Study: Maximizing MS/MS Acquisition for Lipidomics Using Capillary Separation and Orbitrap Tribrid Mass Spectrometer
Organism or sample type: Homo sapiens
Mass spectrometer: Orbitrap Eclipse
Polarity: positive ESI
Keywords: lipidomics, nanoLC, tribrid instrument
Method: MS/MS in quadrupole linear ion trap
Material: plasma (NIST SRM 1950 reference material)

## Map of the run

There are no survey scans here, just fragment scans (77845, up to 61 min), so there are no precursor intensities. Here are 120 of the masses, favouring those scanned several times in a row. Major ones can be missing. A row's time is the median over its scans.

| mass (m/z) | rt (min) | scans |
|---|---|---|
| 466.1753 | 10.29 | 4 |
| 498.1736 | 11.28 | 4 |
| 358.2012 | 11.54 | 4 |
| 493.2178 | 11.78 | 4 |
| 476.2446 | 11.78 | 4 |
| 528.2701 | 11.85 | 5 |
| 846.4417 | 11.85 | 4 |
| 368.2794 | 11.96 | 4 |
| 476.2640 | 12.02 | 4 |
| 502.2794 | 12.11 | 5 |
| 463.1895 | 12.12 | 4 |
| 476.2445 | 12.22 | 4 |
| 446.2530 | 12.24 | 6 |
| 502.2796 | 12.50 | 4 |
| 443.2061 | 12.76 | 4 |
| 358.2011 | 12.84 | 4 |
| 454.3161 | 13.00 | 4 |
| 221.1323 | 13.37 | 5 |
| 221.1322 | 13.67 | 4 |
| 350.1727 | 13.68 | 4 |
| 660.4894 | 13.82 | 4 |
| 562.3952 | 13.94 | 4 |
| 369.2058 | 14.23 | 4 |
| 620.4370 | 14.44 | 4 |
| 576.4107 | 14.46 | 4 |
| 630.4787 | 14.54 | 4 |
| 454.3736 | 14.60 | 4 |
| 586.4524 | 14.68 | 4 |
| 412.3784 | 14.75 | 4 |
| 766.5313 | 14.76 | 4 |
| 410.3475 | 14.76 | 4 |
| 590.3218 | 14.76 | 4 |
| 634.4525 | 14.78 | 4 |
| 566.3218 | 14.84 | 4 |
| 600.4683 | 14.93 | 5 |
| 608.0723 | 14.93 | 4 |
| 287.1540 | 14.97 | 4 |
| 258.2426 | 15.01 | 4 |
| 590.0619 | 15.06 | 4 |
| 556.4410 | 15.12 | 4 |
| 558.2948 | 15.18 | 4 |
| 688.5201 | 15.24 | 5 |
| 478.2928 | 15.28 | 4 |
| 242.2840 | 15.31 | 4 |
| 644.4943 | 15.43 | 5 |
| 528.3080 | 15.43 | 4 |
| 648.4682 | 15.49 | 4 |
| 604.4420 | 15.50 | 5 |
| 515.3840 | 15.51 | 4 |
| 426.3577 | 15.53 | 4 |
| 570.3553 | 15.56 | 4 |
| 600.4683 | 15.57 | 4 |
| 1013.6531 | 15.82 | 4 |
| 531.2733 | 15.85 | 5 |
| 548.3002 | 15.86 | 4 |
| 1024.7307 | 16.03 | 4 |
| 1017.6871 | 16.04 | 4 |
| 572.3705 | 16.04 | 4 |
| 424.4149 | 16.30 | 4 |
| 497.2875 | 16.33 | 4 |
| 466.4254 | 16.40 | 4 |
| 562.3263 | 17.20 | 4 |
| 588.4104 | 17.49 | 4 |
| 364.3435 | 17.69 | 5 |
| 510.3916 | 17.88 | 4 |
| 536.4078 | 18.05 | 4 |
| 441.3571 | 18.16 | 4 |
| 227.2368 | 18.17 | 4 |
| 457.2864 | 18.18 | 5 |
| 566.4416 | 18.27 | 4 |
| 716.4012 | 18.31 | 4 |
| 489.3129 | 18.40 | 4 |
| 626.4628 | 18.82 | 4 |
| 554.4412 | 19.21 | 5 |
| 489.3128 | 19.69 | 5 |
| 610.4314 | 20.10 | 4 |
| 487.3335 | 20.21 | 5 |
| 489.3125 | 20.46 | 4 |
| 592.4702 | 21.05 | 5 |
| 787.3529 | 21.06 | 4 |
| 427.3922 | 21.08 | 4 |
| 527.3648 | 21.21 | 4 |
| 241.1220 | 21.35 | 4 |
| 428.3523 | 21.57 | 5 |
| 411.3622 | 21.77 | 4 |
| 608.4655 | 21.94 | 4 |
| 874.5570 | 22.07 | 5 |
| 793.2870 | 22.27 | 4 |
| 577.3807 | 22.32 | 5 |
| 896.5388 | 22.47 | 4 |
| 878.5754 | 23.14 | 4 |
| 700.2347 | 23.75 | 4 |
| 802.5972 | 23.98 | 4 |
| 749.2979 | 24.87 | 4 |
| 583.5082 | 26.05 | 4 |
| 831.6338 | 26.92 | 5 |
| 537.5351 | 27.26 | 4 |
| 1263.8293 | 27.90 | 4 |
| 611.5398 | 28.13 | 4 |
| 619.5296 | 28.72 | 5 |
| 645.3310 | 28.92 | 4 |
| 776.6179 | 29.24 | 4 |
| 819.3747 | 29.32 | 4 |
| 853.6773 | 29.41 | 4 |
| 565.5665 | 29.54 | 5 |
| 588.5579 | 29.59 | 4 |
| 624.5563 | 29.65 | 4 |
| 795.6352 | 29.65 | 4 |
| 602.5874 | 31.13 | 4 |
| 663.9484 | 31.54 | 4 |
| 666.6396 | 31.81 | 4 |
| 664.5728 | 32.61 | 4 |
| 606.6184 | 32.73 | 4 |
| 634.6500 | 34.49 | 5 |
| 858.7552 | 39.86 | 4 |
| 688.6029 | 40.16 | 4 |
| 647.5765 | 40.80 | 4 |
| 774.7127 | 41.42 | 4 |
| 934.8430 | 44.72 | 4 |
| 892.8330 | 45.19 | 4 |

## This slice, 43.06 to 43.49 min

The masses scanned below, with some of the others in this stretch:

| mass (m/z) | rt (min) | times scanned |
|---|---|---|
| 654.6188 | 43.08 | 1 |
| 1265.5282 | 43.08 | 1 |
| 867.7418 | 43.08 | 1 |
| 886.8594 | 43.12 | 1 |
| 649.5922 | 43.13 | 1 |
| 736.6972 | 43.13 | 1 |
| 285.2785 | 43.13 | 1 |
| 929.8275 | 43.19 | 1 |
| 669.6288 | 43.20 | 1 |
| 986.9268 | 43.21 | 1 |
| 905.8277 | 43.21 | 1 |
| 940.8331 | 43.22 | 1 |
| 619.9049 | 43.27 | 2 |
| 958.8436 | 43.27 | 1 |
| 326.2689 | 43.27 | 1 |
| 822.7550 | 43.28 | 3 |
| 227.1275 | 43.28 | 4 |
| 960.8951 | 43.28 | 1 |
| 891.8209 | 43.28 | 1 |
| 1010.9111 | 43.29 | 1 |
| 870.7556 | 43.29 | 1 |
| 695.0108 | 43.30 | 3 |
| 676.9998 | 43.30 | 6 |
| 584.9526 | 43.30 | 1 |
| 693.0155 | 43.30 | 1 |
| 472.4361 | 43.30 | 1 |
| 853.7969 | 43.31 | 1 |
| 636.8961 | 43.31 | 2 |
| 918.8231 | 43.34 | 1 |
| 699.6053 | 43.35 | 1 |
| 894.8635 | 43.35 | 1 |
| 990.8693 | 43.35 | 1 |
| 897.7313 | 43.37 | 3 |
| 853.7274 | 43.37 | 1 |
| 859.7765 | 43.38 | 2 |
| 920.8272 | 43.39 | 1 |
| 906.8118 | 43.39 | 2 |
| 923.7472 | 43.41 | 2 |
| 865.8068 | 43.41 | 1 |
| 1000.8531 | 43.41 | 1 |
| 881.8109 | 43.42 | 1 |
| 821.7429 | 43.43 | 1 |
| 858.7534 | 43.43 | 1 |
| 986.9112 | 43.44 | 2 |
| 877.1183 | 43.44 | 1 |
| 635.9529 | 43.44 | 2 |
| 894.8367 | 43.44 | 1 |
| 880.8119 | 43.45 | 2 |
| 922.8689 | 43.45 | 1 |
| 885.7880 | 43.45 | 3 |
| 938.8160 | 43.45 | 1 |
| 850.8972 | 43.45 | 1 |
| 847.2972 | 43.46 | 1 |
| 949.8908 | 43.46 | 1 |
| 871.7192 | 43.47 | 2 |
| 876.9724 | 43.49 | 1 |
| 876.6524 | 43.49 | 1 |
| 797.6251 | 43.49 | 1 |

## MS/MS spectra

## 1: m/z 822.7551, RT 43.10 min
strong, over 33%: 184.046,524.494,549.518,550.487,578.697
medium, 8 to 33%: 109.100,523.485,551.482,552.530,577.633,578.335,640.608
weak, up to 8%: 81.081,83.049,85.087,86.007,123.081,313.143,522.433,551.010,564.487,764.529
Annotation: Best ion formula, uncertain: C51H100NO6+.

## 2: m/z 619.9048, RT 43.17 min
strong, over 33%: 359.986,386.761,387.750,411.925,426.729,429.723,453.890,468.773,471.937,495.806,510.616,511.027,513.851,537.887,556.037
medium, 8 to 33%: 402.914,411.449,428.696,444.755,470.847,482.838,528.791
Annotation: Reads as inorganic or metal-containing ion. Estimated probability 0.65.

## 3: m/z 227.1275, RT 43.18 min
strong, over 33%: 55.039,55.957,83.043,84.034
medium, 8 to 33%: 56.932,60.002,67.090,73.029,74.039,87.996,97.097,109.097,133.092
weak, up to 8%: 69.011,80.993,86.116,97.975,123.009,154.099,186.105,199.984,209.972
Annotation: The ion is C12H19O4+. A better scan would help confirm this. Much of the strong signal is not assigned to this ion.

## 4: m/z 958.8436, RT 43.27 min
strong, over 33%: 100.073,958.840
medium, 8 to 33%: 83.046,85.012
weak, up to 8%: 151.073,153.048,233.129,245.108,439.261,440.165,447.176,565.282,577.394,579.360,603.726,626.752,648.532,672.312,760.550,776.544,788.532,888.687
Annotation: Best ion formula, uncertain: C60H112NO7+.

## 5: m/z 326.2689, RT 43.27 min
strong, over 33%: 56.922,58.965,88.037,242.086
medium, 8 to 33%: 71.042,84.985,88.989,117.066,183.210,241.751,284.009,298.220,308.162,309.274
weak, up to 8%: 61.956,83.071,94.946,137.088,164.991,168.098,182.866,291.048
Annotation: Best ion formula, uncertain: C19H36NO3+. Much of the strong signal is not assigned to this ion.

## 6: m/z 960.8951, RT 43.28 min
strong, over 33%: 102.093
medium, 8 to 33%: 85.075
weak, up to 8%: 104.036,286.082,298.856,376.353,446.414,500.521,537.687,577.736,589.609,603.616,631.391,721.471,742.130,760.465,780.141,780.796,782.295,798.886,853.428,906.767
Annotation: Best ion formula, uncertain: C61H118NO6+. Much of the strong signal is not assigned to this ion.

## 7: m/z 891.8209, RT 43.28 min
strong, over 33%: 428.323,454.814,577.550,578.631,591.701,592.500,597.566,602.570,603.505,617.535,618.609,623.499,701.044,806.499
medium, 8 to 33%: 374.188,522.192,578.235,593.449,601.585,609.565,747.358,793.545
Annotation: Best ion formula, uncertain: C56H108NO6+. What was isolated is the M+1 isotope of that ion.

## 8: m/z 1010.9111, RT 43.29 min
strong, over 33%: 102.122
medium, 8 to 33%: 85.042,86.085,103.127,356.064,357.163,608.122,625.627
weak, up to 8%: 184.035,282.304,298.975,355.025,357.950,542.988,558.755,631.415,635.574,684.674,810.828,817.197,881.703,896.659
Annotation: Best ion formula, uncertain: C65H120NO6+. Much of the strong signal is not assigned to this ion.

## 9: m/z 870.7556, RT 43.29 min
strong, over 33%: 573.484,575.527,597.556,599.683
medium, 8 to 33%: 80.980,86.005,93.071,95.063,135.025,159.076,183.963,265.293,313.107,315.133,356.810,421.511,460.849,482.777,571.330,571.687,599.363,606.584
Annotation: The ion is C55H100NO6+.

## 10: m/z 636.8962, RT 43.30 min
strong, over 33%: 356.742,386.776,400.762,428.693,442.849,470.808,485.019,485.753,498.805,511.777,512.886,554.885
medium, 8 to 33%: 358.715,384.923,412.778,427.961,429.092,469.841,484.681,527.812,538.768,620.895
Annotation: Reads as inorganic or metal-containing ion. Estimated probability 0.65.

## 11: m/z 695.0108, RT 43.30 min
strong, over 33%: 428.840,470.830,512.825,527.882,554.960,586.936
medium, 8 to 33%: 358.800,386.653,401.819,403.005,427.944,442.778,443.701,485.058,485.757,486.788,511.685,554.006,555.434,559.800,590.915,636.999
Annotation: Reads as inorganic or metal-containing ion. Estimated probability 0.65.

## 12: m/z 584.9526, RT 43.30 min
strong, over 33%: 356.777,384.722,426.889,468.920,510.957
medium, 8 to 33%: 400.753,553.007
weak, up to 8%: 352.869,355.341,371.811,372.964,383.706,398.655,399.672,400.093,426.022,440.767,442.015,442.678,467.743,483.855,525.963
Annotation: Reads as inorganic or metal-containing ion. Estimated probability 0.65.

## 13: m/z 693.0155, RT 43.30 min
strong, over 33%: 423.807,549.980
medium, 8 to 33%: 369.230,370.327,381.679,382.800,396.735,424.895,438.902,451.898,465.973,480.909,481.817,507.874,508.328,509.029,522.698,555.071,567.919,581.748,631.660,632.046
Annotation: Reads as inorganic or metal-containing ion. Estimated probability 0.65.

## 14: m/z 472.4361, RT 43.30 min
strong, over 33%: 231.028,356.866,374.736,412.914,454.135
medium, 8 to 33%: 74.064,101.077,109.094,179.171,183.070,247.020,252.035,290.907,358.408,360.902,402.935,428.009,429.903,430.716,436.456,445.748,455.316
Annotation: Best ion formula, uncertain: C28H58NO4+. Much of the strong signal is not assigned to this ion.

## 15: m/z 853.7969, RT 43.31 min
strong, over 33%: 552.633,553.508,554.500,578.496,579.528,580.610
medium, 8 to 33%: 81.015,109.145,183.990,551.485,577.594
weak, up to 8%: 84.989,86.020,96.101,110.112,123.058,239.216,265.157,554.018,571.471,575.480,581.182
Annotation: Best ion formula, uncertain: C52H105N2O6+. Another ion of the same compound would help confirm this.

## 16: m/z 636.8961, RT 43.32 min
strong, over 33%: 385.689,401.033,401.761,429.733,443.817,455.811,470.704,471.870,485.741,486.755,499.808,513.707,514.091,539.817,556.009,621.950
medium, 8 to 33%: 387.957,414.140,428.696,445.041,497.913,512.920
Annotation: Reads as inorganic or metal-containing ion. Estimated probability 0.65.

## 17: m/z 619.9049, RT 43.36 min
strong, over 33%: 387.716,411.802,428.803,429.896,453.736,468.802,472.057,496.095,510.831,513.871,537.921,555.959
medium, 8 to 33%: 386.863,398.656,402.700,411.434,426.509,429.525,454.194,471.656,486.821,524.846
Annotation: Reads as inorganic or metal-containing ion. Estimated probability 0.65.

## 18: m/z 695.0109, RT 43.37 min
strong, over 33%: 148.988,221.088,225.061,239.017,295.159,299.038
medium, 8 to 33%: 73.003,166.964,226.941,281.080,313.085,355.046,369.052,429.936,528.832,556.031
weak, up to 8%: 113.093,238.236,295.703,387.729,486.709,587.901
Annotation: Reads as inorganic or metal-containing ion. A better scan would help confirm this. Estimated probability 0.78.

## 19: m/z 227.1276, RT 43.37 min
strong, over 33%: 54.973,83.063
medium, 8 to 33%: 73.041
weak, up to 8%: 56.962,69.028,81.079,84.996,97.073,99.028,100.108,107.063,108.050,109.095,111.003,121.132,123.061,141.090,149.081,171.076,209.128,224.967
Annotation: The ion is C12H19O4+. A better scan would help confirm this. Much of the strong signal is not assigned to this ion.

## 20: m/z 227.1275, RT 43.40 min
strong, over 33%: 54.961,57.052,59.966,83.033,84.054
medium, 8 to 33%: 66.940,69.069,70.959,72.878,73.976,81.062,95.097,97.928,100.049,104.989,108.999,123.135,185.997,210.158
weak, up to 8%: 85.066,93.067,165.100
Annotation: The ion is C12H19O4+. A better scan would help confirm this. Much of the strong signal is not assigned to this ion.

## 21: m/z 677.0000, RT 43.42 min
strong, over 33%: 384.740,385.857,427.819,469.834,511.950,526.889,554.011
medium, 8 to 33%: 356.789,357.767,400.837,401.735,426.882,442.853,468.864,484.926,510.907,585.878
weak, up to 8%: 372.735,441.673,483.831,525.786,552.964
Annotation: Reads as inorganic or metal-containing ion. Estimated probability 0.65.

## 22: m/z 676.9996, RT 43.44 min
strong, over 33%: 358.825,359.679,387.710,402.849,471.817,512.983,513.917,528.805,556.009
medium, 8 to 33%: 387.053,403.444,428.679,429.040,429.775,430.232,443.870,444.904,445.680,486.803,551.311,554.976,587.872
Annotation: Reads as inorganic or metal-containing ion. Estimated probability 0.65.

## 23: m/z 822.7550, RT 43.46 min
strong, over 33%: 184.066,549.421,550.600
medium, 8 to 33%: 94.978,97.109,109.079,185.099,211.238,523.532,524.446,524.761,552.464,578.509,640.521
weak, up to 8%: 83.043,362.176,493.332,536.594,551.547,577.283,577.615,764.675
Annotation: Best ion formula, uncertain: C51H100NO6+. Much of the strong signal is not assigned to this ion.

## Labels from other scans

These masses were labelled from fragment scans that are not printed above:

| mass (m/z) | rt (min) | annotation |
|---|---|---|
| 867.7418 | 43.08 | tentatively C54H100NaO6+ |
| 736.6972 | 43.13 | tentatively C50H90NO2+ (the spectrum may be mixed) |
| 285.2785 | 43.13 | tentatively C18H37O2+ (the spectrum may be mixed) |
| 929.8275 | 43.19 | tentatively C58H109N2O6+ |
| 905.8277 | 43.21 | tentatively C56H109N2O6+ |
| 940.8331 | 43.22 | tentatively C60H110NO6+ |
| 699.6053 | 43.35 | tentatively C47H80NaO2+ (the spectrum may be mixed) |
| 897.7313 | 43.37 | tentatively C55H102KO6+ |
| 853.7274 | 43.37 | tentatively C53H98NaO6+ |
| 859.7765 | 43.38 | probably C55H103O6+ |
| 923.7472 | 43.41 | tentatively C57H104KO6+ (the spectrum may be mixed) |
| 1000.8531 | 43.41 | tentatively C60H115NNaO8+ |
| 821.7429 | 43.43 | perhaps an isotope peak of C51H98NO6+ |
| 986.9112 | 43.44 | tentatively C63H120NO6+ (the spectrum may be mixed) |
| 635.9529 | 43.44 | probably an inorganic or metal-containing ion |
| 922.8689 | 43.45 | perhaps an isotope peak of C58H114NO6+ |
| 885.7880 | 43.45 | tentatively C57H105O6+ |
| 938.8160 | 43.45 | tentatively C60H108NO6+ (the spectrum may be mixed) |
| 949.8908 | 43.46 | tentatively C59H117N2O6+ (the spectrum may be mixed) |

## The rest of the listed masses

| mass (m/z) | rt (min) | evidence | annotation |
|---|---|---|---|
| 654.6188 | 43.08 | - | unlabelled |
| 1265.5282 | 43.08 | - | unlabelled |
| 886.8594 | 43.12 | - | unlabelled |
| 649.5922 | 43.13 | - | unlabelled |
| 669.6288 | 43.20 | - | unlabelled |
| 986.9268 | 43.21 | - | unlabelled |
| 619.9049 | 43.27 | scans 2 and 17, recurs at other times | probably an inorganic or metal-containing ion (perhaps background, or a peak's tail) |
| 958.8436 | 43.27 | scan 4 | tentatively C60H112NO7+ |
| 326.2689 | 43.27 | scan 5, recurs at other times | tentatively C19H36NO3+ (the spectrum may be mixed) (perhaps background, or a peak's tail) |
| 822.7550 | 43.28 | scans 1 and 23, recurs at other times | tentatively C51H100NO6+ (perhaps background, or a peak's tail) |
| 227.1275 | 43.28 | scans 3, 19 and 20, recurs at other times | probably C12H19O4+ (the spectrum may be mixed) (perhaps background, or a peak's tail) |
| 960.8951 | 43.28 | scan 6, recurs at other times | tentatively C61H118NO6+ (the spectrum may be mixed) (perhaps background, or a peak's tail) |
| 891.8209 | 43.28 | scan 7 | perhaps an isotope peak of C56H108NO6+ |
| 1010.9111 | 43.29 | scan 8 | tentatively C65H120NO6+ (the spectrum may be mixed) |
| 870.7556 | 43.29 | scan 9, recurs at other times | probably C55H100NO6+ (perhaps background, or a peak's tail) |
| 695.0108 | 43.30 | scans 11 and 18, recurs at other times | probably an inorganic or metal-containing ion (perhaps background, or a peak's tail) |
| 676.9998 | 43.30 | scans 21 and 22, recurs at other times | probably an inorganic or metal-containing ion (perhaps background, or a peak's tail) |
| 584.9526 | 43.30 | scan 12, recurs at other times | probably an inorganic or metal-containing ion (perhaps background, or a peak's tail) |
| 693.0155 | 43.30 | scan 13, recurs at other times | probably an inorganic or metal-containing ion (perhaps background, or a peak's tail) |
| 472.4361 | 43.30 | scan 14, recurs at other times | tentatively C28H58NO4+ (the spectrum may be mixed) (perhaps background, or a peak's tail) |
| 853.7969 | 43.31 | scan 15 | tentatively C52H105N2O6+ |
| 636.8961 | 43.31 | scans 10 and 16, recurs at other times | probably an inorganic or metal-containing ion (perhaps background, or a peak's tail) |
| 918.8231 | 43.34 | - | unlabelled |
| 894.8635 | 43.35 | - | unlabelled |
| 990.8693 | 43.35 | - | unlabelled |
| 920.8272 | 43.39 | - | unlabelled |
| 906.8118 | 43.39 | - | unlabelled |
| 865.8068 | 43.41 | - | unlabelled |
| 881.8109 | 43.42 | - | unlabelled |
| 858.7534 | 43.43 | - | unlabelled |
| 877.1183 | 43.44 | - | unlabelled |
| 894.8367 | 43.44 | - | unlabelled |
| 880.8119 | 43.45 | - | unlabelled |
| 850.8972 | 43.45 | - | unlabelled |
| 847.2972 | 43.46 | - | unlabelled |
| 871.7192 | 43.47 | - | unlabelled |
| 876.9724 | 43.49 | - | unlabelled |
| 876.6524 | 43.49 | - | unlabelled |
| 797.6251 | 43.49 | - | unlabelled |